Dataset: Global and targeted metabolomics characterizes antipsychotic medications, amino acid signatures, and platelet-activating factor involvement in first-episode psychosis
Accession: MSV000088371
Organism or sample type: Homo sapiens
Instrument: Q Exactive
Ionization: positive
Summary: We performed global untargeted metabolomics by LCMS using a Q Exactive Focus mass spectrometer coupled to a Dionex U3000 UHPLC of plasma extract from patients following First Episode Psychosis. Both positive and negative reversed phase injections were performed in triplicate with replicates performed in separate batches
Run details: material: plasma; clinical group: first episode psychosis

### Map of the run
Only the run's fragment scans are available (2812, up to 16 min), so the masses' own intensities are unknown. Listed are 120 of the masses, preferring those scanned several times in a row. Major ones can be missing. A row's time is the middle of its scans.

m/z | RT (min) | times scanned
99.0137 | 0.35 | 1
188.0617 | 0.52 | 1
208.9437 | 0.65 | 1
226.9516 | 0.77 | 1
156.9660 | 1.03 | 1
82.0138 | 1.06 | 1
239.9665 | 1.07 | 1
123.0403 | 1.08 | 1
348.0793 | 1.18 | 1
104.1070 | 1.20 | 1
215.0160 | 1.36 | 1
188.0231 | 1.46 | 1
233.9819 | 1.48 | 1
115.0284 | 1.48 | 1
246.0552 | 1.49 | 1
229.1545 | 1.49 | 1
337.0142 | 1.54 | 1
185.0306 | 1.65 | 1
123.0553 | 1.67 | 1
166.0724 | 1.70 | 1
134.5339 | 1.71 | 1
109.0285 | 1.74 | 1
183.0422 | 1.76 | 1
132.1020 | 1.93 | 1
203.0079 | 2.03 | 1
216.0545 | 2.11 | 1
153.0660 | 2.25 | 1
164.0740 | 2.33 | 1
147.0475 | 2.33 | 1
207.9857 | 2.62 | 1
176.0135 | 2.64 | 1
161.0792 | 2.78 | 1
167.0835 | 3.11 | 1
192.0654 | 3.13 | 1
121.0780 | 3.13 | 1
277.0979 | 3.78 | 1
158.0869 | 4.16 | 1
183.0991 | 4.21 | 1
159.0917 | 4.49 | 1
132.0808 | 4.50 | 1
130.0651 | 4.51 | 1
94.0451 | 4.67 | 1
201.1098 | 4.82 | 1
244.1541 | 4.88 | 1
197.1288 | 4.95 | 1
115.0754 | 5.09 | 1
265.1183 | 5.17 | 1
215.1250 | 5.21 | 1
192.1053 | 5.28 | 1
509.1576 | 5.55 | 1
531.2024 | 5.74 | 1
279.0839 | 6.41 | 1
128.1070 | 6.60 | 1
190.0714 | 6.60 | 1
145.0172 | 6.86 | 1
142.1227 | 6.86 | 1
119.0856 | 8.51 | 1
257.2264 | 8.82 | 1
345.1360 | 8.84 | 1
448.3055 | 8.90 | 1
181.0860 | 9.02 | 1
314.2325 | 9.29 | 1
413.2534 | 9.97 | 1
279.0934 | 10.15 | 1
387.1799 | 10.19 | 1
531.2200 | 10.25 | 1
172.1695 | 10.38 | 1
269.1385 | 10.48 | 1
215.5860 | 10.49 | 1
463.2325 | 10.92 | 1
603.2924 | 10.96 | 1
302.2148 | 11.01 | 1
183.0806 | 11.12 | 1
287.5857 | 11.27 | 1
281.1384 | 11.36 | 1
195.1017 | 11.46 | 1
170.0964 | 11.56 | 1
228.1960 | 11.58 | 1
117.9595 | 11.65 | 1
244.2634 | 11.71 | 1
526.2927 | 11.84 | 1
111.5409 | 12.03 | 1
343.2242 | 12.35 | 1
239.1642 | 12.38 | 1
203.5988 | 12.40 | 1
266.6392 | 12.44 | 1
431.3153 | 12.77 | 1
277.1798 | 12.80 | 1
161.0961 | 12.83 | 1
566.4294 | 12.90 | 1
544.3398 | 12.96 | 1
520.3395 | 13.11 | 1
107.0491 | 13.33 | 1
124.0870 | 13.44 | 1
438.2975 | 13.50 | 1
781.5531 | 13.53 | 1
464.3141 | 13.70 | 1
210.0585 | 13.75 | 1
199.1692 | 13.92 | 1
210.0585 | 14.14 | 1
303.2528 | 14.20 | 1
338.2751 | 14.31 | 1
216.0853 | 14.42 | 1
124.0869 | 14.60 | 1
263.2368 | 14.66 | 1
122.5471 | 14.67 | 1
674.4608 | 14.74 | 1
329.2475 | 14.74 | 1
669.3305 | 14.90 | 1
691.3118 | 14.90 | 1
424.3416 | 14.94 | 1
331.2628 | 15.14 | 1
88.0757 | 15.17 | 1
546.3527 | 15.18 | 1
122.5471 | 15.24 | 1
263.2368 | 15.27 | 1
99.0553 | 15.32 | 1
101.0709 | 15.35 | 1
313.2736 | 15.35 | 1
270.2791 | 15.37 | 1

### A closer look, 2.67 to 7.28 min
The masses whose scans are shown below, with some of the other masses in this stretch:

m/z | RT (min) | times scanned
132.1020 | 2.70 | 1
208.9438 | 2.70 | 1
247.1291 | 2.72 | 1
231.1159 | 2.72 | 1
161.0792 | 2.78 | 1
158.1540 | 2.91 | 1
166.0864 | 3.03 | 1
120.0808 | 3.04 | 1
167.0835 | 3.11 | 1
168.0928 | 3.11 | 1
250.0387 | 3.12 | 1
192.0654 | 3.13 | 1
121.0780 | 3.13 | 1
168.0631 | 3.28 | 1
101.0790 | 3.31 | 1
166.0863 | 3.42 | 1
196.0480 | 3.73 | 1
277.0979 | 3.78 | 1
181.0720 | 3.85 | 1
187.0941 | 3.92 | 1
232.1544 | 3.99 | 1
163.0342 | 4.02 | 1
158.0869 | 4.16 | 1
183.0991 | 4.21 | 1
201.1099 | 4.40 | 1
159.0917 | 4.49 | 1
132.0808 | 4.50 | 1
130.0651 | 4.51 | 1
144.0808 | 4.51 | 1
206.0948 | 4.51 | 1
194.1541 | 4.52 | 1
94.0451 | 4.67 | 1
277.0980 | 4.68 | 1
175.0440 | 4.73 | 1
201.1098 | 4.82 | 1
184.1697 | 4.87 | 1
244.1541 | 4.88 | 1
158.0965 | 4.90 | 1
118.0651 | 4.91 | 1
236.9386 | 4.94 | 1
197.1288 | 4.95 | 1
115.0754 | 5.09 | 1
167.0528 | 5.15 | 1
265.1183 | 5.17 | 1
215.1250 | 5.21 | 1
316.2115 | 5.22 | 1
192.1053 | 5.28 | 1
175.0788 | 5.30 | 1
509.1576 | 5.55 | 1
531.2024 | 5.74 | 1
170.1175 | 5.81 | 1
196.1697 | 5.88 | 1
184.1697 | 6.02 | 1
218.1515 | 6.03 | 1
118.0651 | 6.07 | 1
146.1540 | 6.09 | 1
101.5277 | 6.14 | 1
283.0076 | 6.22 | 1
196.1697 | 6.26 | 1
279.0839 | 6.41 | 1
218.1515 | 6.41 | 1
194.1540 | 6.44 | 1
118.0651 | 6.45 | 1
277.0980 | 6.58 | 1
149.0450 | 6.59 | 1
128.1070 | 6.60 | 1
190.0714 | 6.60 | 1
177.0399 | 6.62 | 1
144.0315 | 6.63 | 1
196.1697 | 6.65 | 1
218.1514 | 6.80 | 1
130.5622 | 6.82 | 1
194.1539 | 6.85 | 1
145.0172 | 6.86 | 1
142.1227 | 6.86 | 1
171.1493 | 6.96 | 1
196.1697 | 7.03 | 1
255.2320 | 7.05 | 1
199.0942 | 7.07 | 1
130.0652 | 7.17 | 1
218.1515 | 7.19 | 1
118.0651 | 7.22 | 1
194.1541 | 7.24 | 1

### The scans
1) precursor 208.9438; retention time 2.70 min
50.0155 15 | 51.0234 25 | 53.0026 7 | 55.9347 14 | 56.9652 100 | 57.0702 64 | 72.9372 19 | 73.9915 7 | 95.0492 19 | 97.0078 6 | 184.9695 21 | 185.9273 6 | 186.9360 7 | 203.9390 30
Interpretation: No annotation.

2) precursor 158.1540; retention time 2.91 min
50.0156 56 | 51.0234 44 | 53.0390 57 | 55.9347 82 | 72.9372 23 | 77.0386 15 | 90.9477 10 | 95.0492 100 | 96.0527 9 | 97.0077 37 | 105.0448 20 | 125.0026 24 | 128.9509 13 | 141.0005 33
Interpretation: Tentative composition C9H20NO+. The call may need more than this one scan. Much of the strong signal is not assigned to this ion.

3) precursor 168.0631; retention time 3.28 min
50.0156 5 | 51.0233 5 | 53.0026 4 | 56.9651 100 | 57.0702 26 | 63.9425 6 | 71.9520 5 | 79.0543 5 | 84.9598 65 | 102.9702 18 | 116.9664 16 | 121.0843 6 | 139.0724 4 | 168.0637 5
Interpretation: Composition C6H11NNaO3+; not identified further. This ion alone may not settle the call. Much of the strong signal is not assigned to this ion.

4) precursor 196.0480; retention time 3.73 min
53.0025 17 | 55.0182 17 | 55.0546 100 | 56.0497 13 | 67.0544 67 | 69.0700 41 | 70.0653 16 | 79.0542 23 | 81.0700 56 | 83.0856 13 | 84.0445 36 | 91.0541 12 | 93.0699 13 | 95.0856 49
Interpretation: Fragments with one fitting formula: 91.0541 C7H7+, 84.0445 C4H6NO+, 56.0497 C3H6N+, 55.0182 C3H3O+.

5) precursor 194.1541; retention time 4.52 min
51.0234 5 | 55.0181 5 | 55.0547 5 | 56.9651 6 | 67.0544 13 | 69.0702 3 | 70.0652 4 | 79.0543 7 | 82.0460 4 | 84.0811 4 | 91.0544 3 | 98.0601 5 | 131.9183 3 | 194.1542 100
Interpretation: Fragments: 79.0543 C6H7+, 67.0544 C5H7+, 55.0547 C4H7+, 51.0234 C4H3+. Composition C12H20NO+; not identified further. Estimated probability 0.98.

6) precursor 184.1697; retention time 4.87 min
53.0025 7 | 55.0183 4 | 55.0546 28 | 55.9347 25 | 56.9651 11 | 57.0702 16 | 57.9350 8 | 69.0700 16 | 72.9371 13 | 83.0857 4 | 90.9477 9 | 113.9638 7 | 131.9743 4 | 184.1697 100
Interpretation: Peaks explained: 69.0700 C5H9+, 57.0702 C4H9+, 55.0546 C4H7+. Composition C11H22NO+; not identified further. Estimated probability 0.98.

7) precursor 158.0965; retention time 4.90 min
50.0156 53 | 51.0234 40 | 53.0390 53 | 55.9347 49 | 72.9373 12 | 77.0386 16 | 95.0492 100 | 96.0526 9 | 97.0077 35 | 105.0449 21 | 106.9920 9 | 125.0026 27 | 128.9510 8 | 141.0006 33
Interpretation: Fragments with one fitting formula: 77.0386 C6H5+, 53.0390 C4H5+, 51.0234 C4H3+.

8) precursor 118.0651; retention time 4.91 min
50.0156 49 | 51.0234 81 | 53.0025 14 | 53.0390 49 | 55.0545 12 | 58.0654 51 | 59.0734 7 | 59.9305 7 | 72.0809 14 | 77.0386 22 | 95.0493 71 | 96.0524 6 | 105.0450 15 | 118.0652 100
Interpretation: Composition C8H8N+; not identified further. Estimated probability 0.99.

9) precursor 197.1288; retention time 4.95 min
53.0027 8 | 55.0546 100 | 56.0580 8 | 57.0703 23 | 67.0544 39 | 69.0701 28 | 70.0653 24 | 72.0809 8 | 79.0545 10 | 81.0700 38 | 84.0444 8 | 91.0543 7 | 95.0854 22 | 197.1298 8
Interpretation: Composition C10H17N2O2+; not identified further. Estimated probability 0.93.

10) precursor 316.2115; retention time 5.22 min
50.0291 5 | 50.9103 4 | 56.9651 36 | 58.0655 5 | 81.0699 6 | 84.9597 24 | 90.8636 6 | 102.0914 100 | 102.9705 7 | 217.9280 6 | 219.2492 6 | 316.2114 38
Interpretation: Fragments with one fitting formula: 102.0914 C5H12NO+, 81.0699 C6H9+, 58.0655 C3H8N+.

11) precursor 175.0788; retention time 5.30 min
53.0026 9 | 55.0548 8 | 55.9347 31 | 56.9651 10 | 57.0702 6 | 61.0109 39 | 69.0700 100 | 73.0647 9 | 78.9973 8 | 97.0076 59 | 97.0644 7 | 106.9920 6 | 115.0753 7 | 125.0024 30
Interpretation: Composition C8H15O2S+; not identified further. A better scan would help confirm this. Estimated probability 0.92.

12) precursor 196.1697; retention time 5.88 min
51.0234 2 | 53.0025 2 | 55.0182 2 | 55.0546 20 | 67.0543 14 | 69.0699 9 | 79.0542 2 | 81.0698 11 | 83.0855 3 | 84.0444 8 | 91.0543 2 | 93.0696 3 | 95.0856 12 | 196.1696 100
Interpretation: Composition C12H22NO+; not identified further. Estimated probability 1.00.

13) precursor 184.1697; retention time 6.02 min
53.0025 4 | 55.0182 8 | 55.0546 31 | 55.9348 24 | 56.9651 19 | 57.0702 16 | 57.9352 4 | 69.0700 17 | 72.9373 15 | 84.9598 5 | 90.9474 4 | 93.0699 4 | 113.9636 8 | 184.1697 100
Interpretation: Composition C11H22NO+; not identified further. Estimated probability 0.98.

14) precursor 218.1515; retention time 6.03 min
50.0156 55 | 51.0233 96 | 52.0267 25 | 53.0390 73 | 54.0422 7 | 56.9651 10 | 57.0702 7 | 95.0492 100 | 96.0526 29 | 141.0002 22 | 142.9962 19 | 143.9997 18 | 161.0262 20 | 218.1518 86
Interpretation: Composition C12H21NNaO+; not identified further. This ion alone may not settle the call. Estimated probability 0.96.

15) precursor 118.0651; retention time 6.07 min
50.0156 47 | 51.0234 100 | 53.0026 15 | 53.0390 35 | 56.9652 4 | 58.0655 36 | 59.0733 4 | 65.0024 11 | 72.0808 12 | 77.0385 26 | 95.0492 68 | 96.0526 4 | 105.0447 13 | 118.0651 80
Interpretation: Composition C8H8N+; not identified further. Estimated probability 0.99.

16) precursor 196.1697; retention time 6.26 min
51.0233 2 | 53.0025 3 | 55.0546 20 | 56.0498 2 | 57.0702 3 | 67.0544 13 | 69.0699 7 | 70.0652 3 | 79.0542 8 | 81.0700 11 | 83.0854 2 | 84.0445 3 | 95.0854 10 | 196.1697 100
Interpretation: Peaks explained: 95.0854 C7H11+, 81.0700 C6H9+, 79.0542 C6H7+, 69.0699 C5H9+, 67.0544 C5H7+, 55.0546 C4H7+. C12H22NO+; most likely C12H21NO as [M+H]+. No structure assigned. Estimated probability 0.74.
Candidates for C12H21NO [M+H]+, with the chance of each: 5-[(E)-oct-1-enyl]pyrrolidin-2-one, CCCCCCC=CC1CCC(=O)N1 0.16; none of these 0.84

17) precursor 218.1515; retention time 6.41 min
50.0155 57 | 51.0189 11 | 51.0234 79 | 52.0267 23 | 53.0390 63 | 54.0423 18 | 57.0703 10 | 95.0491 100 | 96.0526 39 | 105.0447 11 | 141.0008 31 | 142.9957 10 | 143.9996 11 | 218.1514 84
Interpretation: Composition C12H21NNaO+; not identified further. This ion alone may not settle the call. Estimated probability 0.97.

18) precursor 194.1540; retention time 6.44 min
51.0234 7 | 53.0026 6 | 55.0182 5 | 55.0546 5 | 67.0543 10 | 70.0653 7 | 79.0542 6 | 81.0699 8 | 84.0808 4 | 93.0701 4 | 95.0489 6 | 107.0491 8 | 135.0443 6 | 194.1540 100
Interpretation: Tentative composition C12H20NO+. Estimated probability 0.75.

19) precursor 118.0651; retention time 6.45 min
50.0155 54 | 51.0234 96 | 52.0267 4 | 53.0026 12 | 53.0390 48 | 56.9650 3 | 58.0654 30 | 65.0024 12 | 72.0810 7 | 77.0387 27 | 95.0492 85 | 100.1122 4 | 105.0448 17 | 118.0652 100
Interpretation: Composition C8H8N+; not identified further. Estimated probability 0.99.

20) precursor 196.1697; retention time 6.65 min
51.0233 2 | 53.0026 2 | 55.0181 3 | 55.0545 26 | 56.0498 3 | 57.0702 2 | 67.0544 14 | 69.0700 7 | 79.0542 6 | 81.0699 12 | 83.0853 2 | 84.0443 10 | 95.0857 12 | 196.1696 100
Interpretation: Fragment formulas: 95.0857 C7H11+, 84.0443 C4H6NO+, 81.0699 C6H9+, 69.0700 C5H9+, 67.0544 C5H7+, 55.0545 C4H7+. C12H22NO+; most likely C12H21NO as [M+H]+. No structure assigned. Estimated probability 0.74.
Candidates for C12H21NO [M+H]+, with the chance of each: 5-[(E)-oct-1-enyl]pyrrolidin-2-one, CCCCCCC=CC1CCC(=O)N1 0.16; none of these 0.84

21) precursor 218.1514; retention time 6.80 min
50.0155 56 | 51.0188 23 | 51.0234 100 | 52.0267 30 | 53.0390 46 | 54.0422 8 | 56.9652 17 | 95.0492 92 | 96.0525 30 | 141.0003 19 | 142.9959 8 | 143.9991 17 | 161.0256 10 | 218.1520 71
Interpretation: Composition C12H21NNaO+; not identified further. This ion alone may not settle the call. Estimated probability 0.96.

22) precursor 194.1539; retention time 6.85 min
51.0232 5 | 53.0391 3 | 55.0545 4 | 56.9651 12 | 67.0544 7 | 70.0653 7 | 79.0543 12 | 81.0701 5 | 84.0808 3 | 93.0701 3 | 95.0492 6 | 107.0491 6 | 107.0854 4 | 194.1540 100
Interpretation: Composition C12H20NO+; not identified further. Estimated probability 0.99.

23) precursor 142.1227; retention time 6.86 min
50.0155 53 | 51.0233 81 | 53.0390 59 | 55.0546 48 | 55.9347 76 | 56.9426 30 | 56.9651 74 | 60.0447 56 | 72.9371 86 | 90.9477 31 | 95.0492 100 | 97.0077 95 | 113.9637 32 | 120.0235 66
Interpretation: Tentative composition C8H16NO+. Much of the strong signal is not assigned to this ion.

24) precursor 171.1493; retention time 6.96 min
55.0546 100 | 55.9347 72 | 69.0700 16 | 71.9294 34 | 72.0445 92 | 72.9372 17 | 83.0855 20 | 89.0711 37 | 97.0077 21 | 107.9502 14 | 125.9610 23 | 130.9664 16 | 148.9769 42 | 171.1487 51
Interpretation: C9H19N2O+; most likely C9H18N2O as [M+H]+. No structure assigned. Estimated probability 0.93.
Candidates for C9H18N2O [M+H]+, with the chance of each: 3-Cyclohexyl-1,1-dimethylurea, CN(C)C(=O)NC1CCCCC1 0.30; N,N,4,4,6-pentamethyl-5,6-dihydro-1,3-oxazin-2-amine, CC1CC(C)(C)N=C(N(C)C)O1 0.03; none of these 0.67

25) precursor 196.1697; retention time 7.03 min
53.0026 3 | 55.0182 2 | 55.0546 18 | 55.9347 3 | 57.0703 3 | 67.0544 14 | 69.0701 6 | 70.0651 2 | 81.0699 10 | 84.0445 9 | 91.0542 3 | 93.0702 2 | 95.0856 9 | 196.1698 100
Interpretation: Fragment formulas: 95.0856 C7H11+, 84.0445 C4H6NO+, 81.0699 C6H9+, 69.0701 C5H9+, 67.0544 C5H7+, 55.0546 C4H7+. C12H22NO+; most likely C12H21NO as [M+H]+. No structure assigned. Estimated probability 0.74.
Candidates for C12H21NO [M+H]+, with the chance of each: 5-[(E)-oct-1-enyl]pyrrolidin-2-one, CCCCCCC=CC1CCC(=O)N1 0.16; none of these 0.84

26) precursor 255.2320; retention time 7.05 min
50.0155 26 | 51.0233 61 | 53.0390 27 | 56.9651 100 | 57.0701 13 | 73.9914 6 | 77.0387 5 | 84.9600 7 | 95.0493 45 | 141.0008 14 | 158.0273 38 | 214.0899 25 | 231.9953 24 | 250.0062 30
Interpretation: Composition C16H31O2+; not identified further. A better scan would help confirm this. Much of the strong signal is not assigned to this ion.

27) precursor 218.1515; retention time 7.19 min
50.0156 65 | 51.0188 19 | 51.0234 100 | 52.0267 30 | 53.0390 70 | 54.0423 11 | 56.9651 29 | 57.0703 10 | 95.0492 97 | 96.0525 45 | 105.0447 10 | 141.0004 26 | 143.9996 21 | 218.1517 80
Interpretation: Composition C12H21NNaO+; not identified further. This ion alone may not settle the call. Estimated probability 0.95.

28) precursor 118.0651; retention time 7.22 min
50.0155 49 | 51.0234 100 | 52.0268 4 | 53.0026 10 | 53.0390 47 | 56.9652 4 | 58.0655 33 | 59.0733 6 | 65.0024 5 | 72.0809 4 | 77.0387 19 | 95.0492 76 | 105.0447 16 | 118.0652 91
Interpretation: Composition C8H8N+; not identified further. Estimated probability 0.99.

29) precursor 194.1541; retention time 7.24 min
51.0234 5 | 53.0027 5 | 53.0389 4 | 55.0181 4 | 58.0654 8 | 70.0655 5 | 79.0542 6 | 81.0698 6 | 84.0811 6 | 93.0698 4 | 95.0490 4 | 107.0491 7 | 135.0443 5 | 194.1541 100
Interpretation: Assigned product ions: 107.0491 C7H7O+, 58.0654 C3H8N+. Composition C12H20NO+; not identified further. Estimated probability 0.96.

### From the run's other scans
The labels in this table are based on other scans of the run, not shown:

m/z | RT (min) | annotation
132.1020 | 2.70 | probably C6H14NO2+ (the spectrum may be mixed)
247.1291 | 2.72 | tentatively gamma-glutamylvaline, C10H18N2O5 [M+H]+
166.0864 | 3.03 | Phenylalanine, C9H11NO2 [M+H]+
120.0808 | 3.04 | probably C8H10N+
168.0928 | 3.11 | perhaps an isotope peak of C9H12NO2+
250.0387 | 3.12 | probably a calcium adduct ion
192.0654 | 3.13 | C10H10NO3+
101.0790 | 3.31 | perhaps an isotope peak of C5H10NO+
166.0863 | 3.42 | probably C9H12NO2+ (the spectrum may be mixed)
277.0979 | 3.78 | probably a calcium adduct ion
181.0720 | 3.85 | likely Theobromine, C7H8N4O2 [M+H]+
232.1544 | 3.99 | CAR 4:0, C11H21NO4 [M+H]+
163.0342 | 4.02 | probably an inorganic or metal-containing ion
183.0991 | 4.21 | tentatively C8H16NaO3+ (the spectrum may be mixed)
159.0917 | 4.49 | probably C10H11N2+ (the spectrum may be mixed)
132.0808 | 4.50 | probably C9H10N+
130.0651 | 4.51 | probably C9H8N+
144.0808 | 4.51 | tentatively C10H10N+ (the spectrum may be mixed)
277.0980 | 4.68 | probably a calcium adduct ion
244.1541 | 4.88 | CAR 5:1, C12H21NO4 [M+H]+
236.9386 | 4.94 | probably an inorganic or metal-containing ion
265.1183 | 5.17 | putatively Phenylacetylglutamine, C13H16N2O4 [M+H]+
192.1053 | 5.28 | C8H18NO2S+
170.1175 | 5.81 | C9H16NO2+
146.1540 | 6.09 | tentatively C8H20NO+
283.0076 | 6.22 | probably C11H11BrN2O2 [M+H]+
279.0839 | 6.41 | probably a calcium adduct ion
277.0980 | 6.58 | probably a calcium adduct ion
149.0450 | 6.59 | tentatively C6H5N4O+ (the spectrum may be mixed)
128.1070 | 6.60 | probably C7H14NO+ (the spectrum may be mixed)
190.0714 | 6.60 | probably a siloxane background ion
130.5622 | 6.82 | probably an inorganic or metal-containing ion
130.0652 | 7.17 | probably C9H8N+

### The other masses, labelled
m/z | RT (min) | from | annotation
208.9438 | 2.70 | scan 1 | no label
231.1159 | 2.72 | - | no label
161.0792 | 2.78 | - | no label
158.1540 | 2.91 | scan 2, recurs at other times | tentatively C9H20NO+ (the spectrum may be mixed) (perhaps background, or a peak's tail)
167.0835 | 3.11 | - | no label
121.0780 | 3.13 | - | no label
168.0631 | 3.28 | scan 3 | probably C6H11NNaO3+ (the spectrum may be mixed)
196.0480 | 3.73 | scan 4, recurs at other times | no label (perhaps background, or a peak's tail)
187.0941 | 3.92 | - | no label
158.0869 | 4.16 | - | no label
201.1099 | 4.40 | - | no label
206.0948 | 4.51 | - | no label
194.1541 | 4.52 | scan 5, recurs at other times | C12H20NO+ (perhaps background, or a peak's tail)
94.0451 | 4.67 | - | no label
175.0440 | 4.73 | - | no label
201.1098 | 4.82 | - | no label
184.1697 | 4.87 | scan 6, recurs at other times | C11H22NO+ (perhaps background, or a peak's tail)
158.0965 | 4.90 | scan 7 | no label
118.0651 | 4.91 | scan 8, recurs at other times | C8H8N+ (perhaps background, or a peak's tail)
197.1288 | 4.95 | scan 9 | C10H17N2O2+
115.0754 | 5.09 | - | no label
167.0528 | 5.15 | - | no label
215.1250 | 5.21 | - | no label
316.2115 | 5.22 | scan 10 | no label
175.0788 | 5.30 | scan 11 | probably C8H15O2S+
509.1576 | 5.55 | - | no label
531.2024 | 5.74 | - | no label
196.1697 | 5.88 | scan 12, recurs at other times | C12H22NO+ (perhaps background, or a peak's tail)
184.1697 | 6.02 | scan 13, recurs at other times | C11H22NO+ (perhaps background, or a peak's tail)
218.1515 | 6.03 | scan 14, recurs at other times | probably C12H21NNaO+ (perhaps background, or a peak's tail)
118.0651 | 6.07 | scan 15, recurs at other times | C8H8N+ (perhaps background, or a peak's tail)
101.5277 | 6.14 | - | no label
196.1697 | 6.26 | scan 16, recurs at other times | probably C12H21NO [M+H]+ (perhaps background, or a peak's tail)
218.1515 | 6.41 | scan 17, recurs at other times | probably C12H21NNaO+ (perhaps background, or a peak's tail)
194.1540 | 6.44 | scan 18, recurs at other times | tentatively C12H20NO+ (perhaps background, or a peak's tail)
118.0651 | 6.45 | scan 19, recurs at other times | C8H8N+ (perhaps background, or a peak's tail)
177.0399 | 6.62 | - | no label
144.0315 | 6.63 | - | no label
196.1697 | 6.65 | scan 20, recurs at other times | probably C12H21NO [M+H]+ (perhaps background, or a peak's tail)
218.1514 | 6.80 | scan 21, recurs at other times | probably C12H21NNaO+ (perhaps background, or a peak's tail)
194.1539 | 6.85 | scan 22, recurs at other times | C12H20NO+ (perhaps background, or a peak's tail)
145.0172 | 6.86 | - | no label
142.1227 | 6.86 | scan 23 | tentatively C8H16NO+ (the spectrum may be mixed)
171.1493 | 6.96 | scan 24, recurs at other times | probably C9H18N2O [M+H]+ (perhaps background, or a peak's tail)
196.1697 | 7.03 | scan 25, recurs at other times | probably C12H21NO [M+H]+ (perhaps background, or a peak's tail)
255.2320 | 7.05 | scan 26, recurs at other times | probably C16H31O2+ (the spectrum may be mixed) (perhaps background, or a peak's tail)
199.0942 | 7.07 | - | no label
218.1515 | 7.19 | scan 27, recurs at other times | probably C12H21NNaO+ (perhaps background, or a peak's tail)
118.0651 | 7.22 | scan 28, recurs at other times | C8H8N+ (perhaps background, or a peak's tail)
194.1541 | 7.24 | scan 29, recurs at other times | C12H20NO+ (perhaps background, or a peak's tail)